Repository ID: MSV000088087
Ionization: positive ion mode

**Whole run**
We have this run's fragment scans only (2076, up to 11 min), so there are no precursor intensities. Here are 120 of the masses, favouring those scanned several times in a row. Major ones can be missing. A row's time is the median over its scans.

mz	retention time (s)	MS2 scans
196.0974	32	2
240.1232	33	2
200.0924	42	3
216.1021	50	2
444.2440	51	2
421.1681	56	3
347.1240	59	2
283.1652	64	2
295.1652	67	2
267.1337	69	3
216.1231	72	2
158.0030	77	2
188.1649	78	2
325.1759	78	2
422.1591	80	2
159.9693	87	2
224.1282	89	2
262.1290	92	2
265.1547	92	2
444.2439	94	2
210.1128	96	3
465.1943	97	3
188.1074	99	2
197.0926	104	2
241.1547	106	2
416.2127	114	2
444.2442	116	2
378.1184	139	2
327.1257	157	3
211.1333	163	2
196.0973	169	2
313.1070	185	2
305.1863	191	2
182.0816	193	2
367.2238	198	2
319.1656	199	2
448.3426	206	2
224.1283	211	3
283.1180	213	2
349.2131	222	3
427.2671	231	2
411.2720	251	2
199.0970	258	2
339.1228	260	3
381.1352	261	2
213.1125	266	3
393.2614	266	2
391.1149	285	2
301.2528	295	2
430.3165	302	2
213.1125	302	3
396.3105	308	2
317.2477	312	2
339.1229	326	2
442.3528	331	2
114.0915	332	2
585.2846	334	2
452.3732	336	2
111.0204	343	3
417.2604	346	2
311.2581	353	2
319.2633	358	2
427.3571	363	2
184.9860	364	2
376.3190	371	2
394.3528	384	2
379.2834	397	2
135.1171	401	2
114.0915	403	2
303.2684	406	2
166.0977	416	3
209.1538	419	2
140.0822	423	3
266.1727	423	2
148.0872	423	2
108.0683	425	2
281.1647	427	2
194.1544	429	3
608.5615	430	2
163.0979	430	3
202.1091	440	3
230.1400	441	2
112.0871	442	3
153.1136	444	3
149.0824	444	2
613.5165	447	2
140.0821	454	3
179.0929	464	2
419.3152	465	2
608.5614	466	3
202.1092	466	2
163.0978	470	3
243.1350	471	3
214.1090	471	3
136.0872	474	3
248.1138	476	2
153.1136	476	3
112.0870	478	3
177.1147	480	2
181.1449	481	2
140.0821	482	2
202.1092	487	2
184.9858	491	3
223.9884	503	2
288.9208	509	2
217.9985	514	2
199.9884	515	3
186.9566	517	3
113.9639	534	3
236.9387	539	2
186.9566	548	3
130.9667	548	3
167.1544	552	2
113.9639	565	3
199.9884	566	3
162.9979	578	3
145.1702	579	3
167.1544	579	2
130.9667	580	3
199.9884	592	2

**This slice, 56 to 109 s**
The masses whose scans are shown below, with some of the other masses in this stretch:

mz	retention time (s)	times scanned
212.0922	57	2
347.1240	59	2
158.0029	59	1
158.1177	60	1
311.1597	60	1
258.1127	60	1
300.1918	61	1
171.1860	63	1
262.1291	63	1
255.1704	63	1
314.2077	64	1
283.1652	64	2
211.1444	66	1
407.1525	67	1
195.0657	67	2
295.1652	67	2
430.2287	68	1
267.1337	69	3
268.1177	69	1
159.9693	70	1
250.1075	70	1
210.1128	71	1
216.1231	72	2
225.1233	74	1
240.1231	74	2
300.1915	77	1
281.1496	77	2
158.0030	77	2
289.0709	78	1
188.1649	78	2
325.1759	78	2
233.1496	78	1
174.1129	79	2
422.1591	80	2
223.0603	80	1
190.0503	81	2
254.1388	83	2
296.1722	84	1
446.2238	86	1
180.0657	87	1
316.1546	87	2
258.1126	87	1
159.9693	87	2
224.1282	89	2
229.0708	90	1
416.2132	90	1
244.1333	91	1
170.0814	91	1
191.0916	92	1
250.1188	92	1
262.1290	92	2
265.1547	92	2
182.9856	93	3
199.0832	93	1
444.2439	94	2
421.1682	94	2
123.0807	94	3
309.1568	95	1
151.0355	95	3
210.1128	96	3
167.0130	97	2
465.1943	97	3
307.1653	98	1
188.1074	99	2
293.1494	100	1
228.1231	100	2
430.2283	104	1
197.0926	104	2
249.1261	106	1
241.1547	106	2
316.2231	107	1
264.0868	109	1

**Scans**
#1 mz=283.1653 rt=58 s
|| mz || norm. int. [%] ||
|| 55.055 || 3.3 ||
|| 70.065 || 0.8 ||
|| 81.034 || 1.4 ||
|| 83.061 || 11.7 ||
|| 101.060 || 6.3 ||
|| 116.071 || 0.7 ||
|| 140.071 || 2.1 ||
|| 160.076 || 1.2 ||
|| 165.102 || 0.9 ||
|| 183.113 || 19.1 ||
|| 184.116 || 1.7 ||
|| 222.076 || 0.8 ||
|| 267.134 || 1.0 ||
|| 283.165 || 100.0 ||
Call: Tentative composition C14H23N2O4+. Confidence 0.62.
Candidates for C14H23N2O4 [M]+, with the chance of each:
Cc1n(CCCCC(=O)O)cc[n+]1CCCCC(=O)O (in silico) (0.16)
none of these (0.84)
Peaks:
55.055 C4H7+
70.065 C4H8N+
81.034 C5H5O+
83.061 C4H7N2+
101.060 C5H9O2+
140.071 C7H10NO2+
165.102 C9H13N2O+
183.113 C9H15N2O2+
267.134 C13H19N2O4+ (CH4 lost)
283.165 C14H23N2O4+ (precursor)

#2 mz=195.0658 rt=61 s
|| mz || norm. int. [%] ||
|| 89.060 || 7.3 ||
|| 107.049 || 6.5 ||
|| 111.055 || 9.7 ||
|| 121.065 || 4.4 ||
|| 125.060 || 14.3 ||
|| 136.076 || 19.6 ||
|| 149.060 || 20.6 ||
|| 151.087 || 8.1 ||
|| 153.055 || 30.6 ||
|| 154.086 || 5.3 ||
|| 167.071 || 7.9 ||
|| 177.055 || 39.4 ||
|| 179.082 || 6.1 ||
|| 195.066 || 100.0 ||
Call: Ion C10H11O4+, likely [M+H]+ of C10H10O4; structure open. Confidence 0.96.
Peaks:
107.049 C7H7O+ (C3H4O3 lost)
121.065 C8H9O+ (C2H2O3 lost)
125.060 C7H9O2+ (C3H2O2 lost)
149.060 C9H9O2+ (CH2O2 lost)
153.055 C8H9O3+ (C2H2O lost)
167.071 C9H11O3+ (CO lost)
177.055 C10H9O3+ (H2O lost)
195.066 C10H11O4+ (precursor)

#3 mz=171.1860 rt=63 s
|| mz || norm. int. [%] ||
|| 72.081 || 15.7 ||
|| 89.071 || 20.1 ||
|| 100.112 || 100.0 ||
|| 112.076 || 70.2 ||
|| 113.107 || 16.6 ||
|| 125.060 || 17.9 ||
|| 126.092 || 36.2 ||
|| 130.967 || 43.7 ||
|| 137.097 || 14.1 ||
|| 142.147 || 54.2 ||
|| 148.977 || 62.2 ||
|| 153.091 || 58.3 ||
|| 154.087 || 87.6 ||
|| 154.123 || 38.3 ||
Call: Ion C10H23N2+, likely [M+H]+ of C10H22N2; structure open. Some main peaks are unassigned, so the spectrum may be mixed.

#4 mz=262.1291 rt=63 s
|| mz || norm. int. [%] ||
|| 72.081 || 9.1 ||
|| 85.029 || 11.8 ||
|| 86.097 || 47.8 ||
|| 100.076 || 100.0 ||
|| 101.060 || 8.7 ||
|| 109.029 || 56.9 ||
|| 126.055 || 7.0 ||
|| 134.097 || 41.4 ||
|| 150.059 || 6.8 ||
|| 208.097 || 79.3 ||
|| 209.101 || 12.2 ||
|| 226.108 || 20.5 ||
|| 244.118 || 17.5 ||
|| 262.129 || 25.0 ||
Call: Ion C11H20NO6+, likely [M+H]+ of C11H19NO6; structure open. Confidence 0.93.
Candidates for C11H19NO6 [M+H]+, with the chance of each:
CC(O)(CC(=O)O)CC(=O)NCCCCC(=O)O (in silico) (0.14)
none of these (0.86)
Peaks:
72.081 C4H10N+
85.029 C4H5O2+
86.097 C5H12N+
100.076 C5H10NO+
101.060 C5H9O2+
109.029 C6H5O2+
126.055 C6H8NO2+
134.097 C9H12N+
208.097 C11H14NO3+ (3 H2O lost)
226.108 C11H16NO4+ (2 H2O lost)
244.118 C11H18NO5+ (H2O lost)
262.129 C11H20NO6+ (precursor)

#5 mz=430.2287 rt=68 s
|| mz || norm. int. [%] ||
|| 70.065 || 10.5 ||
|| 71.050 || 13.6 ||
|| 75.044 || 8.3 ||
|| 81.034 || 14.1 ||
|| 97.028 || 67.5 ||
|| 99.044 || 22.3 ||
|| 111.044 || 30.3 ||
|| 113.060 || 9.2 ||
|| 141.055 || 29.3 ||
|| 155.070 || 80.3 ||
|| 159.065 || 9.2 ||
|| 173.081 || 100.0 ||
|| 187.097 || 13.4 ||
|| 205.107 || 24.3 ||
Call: Ion C17H36NO11+, likely [M+NH4]+ of C17H32O11; structure open. Confidence 0.96. Likely class: Organooxygen compounds.
Peaks:
71.050 C4H7O+
75.044 C3H7O2+
81.034 C5H5O+
97.028 C5H5O2+
99.044 C5H7O2+
111.044 C6H7O2+
113.060 C6H9O2+
141.055 C7H9O3+
155.070 C8H11O3+
159.065 C7H11O4+
173.081 C8H13O4+
187.097 C9H15O4+
205.107 C9H17O5+

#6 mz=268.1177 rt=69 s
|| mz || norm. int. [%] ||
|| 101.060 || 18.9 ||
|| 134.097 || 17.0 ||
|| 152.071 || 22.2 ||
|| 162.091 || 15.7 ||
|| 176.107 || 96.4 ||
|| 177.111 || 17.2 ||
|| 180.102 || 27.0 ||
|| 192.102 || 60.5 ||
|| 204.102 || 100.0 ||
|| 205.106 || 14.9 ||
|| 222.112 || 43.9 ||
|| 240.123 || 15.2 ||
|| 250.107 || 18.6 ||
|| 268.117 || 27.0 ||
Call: The ion is C13H18NO5+. Confidence 0.99.
Peaks:
101.060 C5H9O2+
134.097 C9H12N+
152.071 C8H10NO2+
162.091 C10H12NO+
176.107 C11H14NO+ (C2H4O4 lost)
180.102 C10H14NO2+ (C3H4O3 lost)
192.102 C11H14NO2+ (C2H4O3 lost)
204.102 C12H14NO2+ (CH2O2 + H2O lost)
222.112 C12H16NO3+ (CH2O2 lost)
240.123 C12H18NO4+ (CO lost)
250.107 C13H16NO4+ (H2O lost)
268.117 C13H18NO5+ (precursor)

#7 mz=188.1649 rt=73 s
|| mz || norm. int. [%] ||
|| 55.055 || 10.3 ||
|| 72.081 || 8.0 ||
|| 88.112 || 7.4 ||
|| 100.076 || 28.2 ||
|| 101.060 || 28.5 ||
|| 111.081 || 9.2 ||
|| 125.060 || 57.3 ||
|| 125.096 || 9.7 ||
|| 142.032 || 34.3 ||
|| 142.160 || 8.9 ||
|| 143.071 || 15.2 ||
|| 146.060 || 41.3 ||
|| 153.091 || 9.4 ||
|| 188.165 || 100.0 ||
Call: Ion C10H22NO2+, likely [M+H]+ of C10H21NO2; structure open.

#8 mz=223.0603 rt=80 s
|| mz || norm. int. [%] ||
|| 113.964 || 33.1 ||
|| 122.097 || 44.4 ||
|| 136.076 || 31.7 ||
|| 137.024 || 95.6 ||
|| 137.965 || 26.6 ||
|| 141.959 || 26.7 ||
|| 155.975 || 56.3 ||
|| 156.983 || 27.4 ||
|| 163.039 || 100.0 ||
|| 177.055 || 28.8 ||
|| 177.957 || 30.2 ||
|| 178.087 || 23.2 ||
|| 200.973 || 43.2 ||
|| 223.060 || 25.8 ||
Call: Precursor loses CH2O2 to 177.055, C2H4O2 to 163.039.

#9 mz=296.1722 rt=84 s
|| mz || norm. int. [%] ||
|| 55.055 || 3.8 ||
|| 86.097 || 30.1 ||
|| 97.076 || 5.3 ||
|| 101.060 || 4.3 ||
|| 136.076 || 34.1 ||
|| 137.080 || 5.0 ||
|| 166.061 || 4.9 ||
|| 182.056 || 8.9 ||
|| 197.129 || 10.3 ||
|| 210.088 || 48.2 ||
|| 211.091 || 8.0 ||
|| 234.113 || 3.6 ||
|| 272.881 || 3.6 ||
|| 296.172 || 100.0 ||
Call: Candidate ion formulas, none certain: C13H22N5O3+, score 0.19. By mass alone: 166.061 C7H8N3O2+, 136.076 C8H10NO+, 101.060 C5H9O2+, 97.076 C5H9N2+, 86.097 C5H12N+, 55.055 C4H7+.

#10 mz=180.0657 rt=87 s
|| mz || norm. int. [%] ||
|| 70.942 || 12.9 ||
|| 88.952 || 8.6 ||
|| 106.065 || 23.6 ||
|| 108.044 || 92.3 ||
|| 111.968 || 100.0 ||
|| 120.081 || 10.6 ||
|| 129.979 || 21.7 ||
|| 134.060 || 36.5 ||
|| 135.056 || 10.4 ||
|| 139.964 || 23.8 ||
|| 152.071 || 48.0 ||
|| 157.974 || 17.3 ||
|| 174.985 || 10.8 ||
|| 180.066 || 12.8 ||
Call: The ion is C9H10NO3+. Confidence 0.98.
Candidates, with the chance of each:
2-[2-formyl-5-(hydroxymethyl)pyrrol-1-yl]propanoic acid, CC(C(=O)O)n1c(C=O)ccc1CO as [M+H-H2O]+ (in silico) (0.09)
CC1C(=O)OCc2ccc(C=O)n21 as [M+H]+ (0.08)
none of these (0.83)
Peaks:
106.065 C7H8N+ (C2H2O3 lost)
108.044 C6H6NO+ (C3H4O2 lost)
134.060 C8H8NO+ (CH2O2 lost)
152.071 C8H10NO2+ (CO lost)
180.066 C9H10NO3+ (precursor)

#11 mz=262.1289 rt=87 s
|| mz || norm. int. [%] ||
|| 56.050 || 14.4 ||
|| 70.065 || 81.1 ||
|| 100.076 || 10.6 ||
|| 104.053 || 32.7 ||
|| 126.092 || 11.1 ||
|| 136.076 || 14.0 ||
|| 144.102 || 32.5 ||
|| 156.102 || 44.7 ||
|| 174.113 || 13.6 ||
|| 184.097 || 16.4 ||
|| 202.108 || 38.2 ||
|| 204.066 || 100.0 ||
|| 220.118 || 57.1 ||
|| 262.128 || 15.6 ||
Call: Ion C11H20NO6+, likely [M+H]+ of C11H19NO6; structure open. Confidence 0.91. Likely class: Carboxylic acids and derivatives.
Peaks:
56.050 C3H6N+
70.065 C4H8N+
100.076 C5H10NO+
126.092 C7H12NO+
136.076 C8H10NO+
144.102 C7H14NO2+
156.102 C8H14NO2+
174.113 C8H16NO3+ (C3H4O3 lost)
184.097 C9H14NO3+ (C2H6O3 lost)
202.108 C9H16NO4+ (C2H4O2 lost)
220.118 C9H18NO5+ (C2H2O lost)
262.128 C11H20NO6+ (precursor)

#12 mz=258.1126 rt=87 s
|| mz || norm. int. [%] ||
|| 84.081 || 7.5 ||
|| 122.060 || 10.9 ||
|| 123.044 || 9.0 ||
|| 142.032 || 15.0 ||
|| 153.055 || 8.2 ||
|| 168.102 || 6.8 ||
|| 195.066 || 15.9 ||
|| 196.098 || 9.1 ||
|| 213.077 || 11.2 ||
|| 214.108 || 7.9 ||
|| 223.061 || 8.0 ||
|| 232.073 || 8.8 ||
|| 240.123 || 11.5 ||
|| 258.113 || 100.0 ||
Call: Tentative composition C15H16NO3+. A better scan would help confirm this.

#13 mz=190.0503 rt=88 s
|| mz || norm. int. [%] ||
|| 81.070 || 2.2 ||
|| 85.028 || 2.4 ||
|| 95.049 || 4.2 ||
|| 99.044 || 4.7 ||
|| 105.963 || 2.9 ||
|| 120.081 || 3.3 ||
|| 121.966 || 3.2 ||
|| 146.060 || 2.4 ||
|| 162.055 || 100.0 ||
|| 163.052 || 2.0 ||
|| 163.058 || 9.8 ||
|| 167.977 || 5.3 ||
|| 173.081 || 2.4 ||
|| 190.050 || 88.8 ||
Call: [M+H]+ of C10H7NO3; a weak lead is Kynurenic acid, O=C(O)c1cc(=O)c2ccccc2[nH]1 or something close to it. Confidence 0.54.
Candidates for C10H7NO3 [M+H]+, with the chance of each:
Kynurenic acid, O=C(O)c1cc(=O)c2ccccc2[nH]1 (0.49)
none of these (0.51)
Peaks:
162.055 C9H8NO2+ (CO lost)
190.050 C10H8NO3+ (precursor)

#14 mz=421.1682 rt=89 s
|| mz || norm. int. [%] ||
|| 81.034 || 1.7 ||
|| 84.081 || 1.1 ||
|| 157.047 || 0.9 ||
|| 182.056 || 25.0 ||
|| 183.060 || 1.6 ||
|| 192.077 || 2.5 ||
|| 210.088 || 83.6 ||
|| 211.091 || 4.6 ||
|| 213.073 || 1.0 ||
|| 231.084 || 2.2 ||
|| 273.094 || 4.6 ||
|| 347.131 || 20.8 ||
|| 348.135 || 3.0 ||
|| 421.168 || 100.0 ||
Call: The ion is C16H30NaO11+. This ion alone may not settle the call.

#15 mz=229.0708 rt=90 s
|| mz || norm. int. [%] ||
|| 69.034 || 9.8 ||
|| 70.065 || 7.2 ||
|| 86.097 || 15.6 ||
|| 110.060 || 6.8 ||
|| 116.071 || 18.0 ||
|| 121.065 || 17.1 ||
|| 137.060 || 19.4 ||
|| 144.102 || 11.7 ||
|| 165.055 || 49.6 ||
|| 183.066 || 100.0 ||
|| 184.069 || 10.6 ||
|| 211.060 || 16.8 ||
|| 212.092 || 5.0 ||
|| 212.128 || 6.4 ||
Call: Precursor loses H2O to 211.060, CH2O2 to 183.066, CH2O2 + H2O to 165.055. By mass alone: 137.060 C8H9O2+, 121.065 C8H9O+, 110.060 C6H8NO+, 70.065 C4H8N+, 69.034 C4H5O+.

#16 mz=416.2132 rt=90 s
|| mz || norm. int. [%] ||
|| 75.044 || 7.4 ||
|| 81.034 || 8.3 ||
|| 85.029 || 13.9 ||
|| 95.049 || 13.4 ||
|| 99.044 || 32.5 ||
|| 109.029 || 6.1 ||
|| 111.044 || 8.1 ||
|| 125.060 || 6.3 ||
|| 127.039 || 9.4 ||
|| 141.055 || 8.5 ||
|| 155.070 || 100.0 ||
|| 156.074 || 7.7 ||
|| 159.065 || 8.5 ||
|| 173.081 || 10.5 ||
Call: Ion C16H34NO11+, likely [M+NH4]+ of C16H30O11; structure open. Confidence 0.87. Likely class: Organooxygen compounds.
Peaks:
75.044 C3H7O2+
81.034 C5H5O+
85.029 C4H5O2+
95.049 C6H7O+
99.044 C5H7O2+
109.029 C6H5O2+
111.044 C6H7O2+
125.060 C7H9O2+
127.039 C6H7O3+
141.055 C7H9O3+
155.070 C8H11O3+
159.065 C7H11O4+
173.081 C8H13O4+

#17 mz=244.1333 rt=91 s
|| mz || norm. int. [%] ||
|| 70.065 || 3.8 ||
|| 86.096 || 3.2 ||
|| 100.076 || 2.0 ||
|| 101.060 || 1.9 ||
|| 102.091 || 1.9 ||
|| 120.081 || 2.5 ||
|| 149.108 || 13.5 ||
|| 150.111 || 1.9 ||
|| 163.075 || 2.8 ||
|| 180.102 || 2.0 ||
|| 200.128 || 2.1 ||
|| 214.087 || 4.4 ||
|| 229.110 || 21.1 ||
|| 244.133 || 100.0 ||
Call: Tentative composition C15H18NO2+. Confidence 0.84.
Candidates for C15H17NO2 [M+H]+, with the chance of each:
4-methoxy-N-(4-methoxyphenyl)-N-methylaniline, COc1ccc(N(C)c2ccc(OC)cc2)cc1 (0.10)
none of these (0.90)
Peaks:
70.065 C4H8N+
86.096 C5H12N+
100.076 C5H10NO+
101.060 C5H9O2+
102.091 C5H12NO+
120.081 C8H10N+
163.075 C10H11O2+ (C5H7N lost)
180.102 C10H14NO2+ (C5H4 lost)
214.087 C13H12NO2+ (C2H6 lost)
229.110 C14H15NO2+•
244.133 C15H18NO2+ (precursor)

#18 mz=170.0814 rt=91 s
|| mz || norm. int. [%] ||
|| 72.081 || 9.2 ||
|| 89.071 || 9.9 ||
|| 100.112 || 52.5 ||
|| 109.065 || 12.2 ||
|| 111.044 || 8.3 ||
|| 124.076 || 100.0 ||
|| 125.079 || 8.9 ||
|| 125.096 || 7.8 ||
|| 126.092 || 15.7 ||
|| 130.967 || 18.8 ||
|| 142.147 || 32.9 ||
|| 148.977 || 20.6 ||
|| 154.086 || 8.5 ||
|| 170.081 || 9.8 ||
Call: The ion is C8H12NO3+. Confidence 0.99.
Peaks:
72.081 C4H10N+ (C4H2O3 lost)
109.065 C7H9O+ (CH3NO2 lost)
111.044 C6H7O2+ (C2H5NO lost)
124.076 C7H10NO+ (CH2O2 lost)
126.092 C7H12NO+ (CO2 lost)
170.081 C8H12NO3+ (precursor)

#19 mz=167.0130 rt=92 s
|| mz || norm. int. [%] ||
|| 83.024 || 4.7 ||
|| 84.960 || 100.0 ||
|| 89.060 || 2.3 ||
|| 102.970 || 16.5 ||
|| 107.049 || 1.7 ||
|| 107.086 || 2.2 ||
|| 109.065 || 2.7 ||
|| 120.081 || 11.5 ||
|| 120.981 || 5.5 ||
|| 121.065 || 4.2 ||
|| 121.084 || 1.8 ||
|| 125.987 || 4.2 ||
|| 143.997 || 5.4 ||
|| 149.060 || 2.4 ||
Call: Reads as calcium adduct ion (CaC5H7N2O2+). Confidence 0.86.

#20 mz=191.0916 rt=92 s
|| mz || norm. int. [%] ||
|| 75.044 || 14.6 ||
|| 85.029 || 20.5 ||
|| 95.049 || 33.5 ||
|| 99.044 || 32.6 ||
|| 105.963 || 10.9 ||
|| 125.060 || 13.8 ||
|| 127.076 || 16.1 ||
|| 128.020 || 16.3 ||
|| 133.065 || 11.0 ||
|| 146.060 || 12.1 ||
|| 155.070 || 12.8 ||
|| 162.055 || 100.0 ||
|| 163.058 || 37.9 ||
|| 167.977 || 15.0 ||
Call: Tentative composition C8H15O5+.

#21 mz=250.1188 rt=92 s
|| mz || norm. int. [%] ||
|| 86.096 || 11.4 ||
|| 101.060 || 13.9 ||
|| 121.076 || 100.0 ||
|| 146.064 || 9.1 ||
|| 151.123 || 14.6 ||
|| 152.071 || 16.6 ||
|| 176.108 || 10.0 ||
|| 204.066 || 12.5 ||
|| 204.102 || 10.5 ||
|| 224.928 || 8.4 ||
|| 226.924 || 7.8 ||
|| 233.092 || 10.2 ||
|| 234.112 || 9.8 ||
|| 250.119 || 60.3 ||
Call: Tentative composition C12H16N3O3+. Confidence 0.82.
Peaks:
86.096 C5H12N+
101.060 C5H9O2+
121.076 C7H9N2+
151.123 C9H15N2+ (C3HNO3 lost)
152.071 C8H10NO2+ (C4H6N2O lost)
176.108 C11H14NO+ (CH2N2O2 lost)
204.066 C11H10NO3+ (CH6N2 lost)
233.092 C12H13N2O3+ (NH3 lost)
250.119 C12H16N3O3+ (precursor)

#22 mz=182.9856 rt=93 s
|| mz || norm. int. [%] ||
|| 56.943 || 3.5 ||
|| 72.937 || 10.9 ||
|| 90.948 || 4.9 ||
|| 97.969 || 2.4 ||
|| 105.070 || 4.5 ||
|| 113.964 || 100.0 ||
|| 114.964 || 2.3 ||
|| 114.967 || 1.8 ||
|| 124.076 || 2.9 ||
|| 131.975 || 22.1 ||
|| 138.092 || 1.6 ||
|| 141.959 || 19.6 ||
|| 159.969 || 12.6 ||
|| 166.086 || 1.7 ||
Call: Reads as inorganic or metal-containing ion. Confidence 0.80.

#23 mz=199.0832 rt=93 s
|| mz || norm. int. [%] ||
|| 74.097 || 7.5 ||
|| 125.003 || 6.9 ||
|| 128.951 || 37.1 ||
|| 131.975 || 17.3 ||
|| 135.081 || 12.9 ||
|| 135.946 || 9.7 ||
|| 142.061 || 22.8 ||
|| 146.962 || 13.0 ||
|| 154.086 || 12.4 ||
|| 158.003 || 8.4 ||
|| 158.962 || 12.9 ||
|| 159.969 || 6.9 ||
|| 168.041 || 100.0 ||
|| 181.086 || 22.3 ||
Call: Ion C7H11N4O3+, likely [M+H]+ of C7H10N4O3; structure open.

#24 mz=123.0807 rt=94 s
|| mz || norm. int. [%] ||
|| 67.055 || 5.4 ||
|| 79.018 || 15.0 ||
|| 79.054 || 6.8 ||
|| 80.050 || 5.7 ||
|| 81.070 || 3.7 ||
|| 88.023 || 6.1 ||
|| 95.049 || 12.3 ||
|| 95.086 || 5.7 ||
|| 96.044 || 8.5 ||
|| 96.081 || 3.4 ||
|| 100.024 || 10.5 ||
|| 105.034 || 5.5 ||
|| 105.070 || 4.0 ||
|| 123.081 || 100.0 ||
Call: Ion C8H11O+, likely [M+H]+ of C8H10O; structure open.

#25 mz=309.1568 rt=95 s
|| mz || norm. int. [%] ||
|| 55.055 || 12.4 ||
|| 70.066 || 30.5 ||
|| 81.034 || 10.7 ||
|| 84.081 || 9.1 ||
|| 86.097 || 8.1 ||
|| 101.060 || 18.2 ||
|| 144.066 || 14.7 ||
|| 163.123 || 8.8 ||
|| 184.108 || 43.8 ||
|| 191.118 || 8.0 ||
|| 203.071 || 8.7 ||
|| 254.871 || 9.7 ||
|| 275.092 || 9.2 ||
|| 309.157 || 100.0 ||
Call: By mass alone: 163.123 C10H15N2+, 144.066 C6H10NO3+, 101.060 C5H9O2+, 86.097 C5H12N+, 84.081 C5H10N+, 81.034 C5H5O+, 70.066 C4H8N+, 55.055 C4H7+.

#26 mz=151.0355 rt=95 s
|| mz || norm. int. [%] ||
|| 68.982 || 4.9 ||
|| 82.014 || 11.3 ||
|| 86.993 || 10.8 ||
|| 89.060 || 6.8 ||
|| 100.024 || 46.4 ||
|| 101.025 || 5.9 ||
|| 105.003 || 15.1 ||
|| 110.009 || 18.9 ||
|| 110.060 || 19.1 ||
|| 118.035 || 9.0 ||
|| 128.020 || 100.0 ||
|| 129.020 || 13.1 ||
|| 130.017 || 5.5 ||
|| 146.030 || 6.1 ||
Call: Reads as magnesium adduct ion (MgC5H7N2O2+). Confidence 0.79.

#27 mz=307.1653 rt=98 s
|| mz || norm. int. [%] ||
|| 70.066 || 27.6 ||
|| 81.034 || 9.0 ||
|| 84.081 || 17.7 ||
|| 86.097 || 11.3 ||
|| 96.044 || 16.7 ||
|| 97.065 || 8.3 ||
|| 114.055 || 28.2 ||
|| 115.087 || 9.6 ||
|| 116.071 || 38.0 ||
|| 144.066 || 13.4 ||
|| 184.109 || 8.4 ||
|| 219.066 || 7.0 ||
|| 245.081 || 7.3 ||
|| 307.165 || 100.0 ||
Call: Tentative composition C16H23N2O4+. Confidence 0.79.
Peaks:
70.066 C4H8N+
81.034 C5H5O+
84.081 C5H10N+
86.097 C5H12N+
96.044 C5H6NO+
97.065 C6H9O+
114.055 C5H8NO2+
115.087 C5H11N2O+
116.071 C5H10NO2+
144.066 C6H10NO3+
219.066 C12H11O4+ (C4H12N2 lost)
307.165 C16H23N2O4+ (precursor)

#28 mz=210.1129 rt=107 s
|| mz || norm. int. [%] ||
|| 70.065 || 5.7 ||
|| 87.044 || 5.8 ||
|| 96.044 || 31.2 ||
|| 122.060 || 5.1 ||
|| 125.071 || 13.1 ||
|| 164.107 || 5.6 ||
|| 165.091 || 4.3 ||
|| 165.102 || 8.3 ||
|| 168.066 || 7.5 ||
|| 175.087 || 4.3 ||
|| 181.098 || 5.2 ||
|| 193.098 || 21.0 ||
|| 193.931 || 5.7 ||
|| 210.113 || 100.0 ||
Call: Ion C11H16NO3+, likely [M+H]+ of C11H15NO3; structure open. Confidence 0.79.
Peaks:
70.065 C4H8N+
87.044 C4H7O2+
96.044 C5H6NO+
122.060 C7H8NO+ (C4H8O2 lost)
164.107 C10H14NO+ (CH2O2 lost)
165.091 C10H13O2+ (CH3NO lost)
168.066 C8H10NO3+ (C3H6 lost)
210.113 C11H16NO3+ (precursor)

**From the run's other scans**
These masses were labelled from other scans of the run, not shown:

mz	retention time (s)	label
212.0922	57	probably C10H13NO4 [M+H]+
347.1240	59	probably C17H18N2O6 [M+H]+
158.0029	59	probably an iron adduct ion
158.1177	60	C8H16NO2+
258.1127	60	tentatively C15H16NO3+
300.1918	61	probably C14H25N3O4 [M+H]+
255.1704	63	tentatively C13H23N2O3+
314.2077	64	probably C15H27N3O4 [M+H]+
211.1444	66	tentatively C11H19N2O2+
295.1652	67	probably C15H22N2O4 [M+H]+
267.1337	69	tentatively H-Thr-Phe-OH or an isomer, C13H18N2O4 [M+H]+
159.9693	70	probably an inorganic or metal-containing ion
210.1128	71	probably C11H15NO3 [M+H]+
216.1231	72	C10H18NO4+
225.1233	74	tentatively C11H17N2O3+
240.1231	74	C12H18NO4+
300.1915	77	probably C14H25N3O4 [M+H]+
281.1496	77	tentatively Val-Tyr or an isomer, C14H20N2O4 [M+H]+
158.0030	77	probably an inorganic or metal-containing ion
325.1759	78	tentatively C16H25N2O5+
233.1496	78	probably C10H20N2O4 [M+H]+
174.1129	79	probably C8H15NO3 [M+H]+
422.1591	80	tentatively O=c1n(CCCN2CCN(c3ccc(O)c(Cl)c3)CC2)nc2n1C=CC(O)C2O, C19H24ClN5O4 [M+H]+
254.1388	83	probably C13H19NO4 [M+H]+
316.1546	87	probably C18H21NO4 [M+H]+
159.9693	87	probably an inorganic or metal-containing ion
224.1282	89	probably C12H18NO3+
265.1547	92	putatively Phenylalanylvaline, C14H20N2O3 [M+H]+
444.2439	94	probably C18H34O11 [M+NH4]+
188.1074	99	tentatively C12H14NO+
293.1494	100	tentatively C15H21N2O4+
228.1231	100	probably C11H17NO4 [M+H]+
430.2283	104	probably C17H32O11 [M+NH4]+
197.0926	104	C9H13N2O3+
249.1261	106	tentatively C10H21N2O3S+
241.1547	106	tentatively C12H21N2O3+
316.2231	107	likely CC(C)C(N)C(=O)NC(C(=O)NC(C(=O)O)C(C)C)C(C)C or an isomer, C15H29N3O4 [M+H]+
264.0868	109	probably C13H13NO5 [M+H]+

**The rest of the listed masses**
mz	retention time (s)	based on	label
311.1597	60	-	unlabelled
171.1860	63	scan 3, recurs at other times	probably C10H22N2 [M+H]+ (the spectrum may be mixed) (perhaps background, or a peak's tail)
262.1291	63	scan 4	probably C11H19NO6 [M+H]+
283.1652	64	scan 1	tentatively C14H23N2O4+
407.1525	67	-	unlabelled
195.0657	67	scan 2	probably C10H10O4 [M+H]+
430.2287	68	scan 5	probably C17H32O11 [M+NH4]+
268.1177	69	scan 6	C13H18NO5+
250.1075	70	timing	probably [M+H-NH3]+ of the molecule that gives 267.1337 (tentatively H-Thr-Phe-OH or an isomer)
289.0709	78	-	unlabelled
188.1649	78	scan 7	probably C10H21NO2 [M+H]+
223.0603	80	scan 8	unlabelled
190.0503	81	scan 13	tentatively Kynurenic acid or an isomer, C10H7NO3 [M+H]+
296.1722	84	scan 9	unlabelled
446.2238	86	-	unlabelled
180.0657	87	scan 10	C9H10NO3+
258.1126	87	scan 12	tentatively C15H16NO3+
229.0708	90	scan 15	unlabelled
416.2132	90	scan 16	probably C16H30O11 [M+NH4]+
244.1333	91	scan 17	tentatively C15H18NO2+
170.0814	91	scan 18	C8H12NO3+
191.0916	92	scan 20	tentatively C8H15O5+
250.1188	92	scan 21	tentatively C12H16N3O3+
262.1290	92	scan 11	probably C11H19NO6 [M+H]+
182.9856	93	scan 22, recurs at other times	probably an inorganic or metal-containing ion (perhaps background, or a peak's tail)
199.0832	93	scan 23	probably C7H10N4O3 [M+H]+
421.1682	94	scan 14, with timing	probably [M+Na]+ of the molecule that gives 416.2132 (C16H30O11)
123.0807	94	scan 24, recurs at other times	probably C8H10O [M+H]+ (perhaps background, or a peak's tail)
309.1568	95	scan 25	unlabelled
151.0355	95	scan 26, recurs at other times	probably a magnesium adduct ion (perhaps background, or a peak's tail)
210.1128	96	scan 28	probably C11H15NO3 [M+H]+
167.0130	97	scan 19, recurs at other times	probably a calcium adduct ion (perhaps background, or a peak's tail)
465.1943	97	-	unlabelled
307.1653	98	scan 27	tentatively C16H23N2O4+

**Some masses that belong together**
- At 69 s, 2 masses probably come from one molecule, tentatively H-Thr-Phe-OH or an isomer (C13H18N2O4): 267.1337 [M+H]+ and 250.1075 [M+H-NH3]+.
- At 90 s, 2 masses probably come from one molecule, C16H30O11: 416.2132 [M+NH4]+ and 421.1682 [M+Na]+.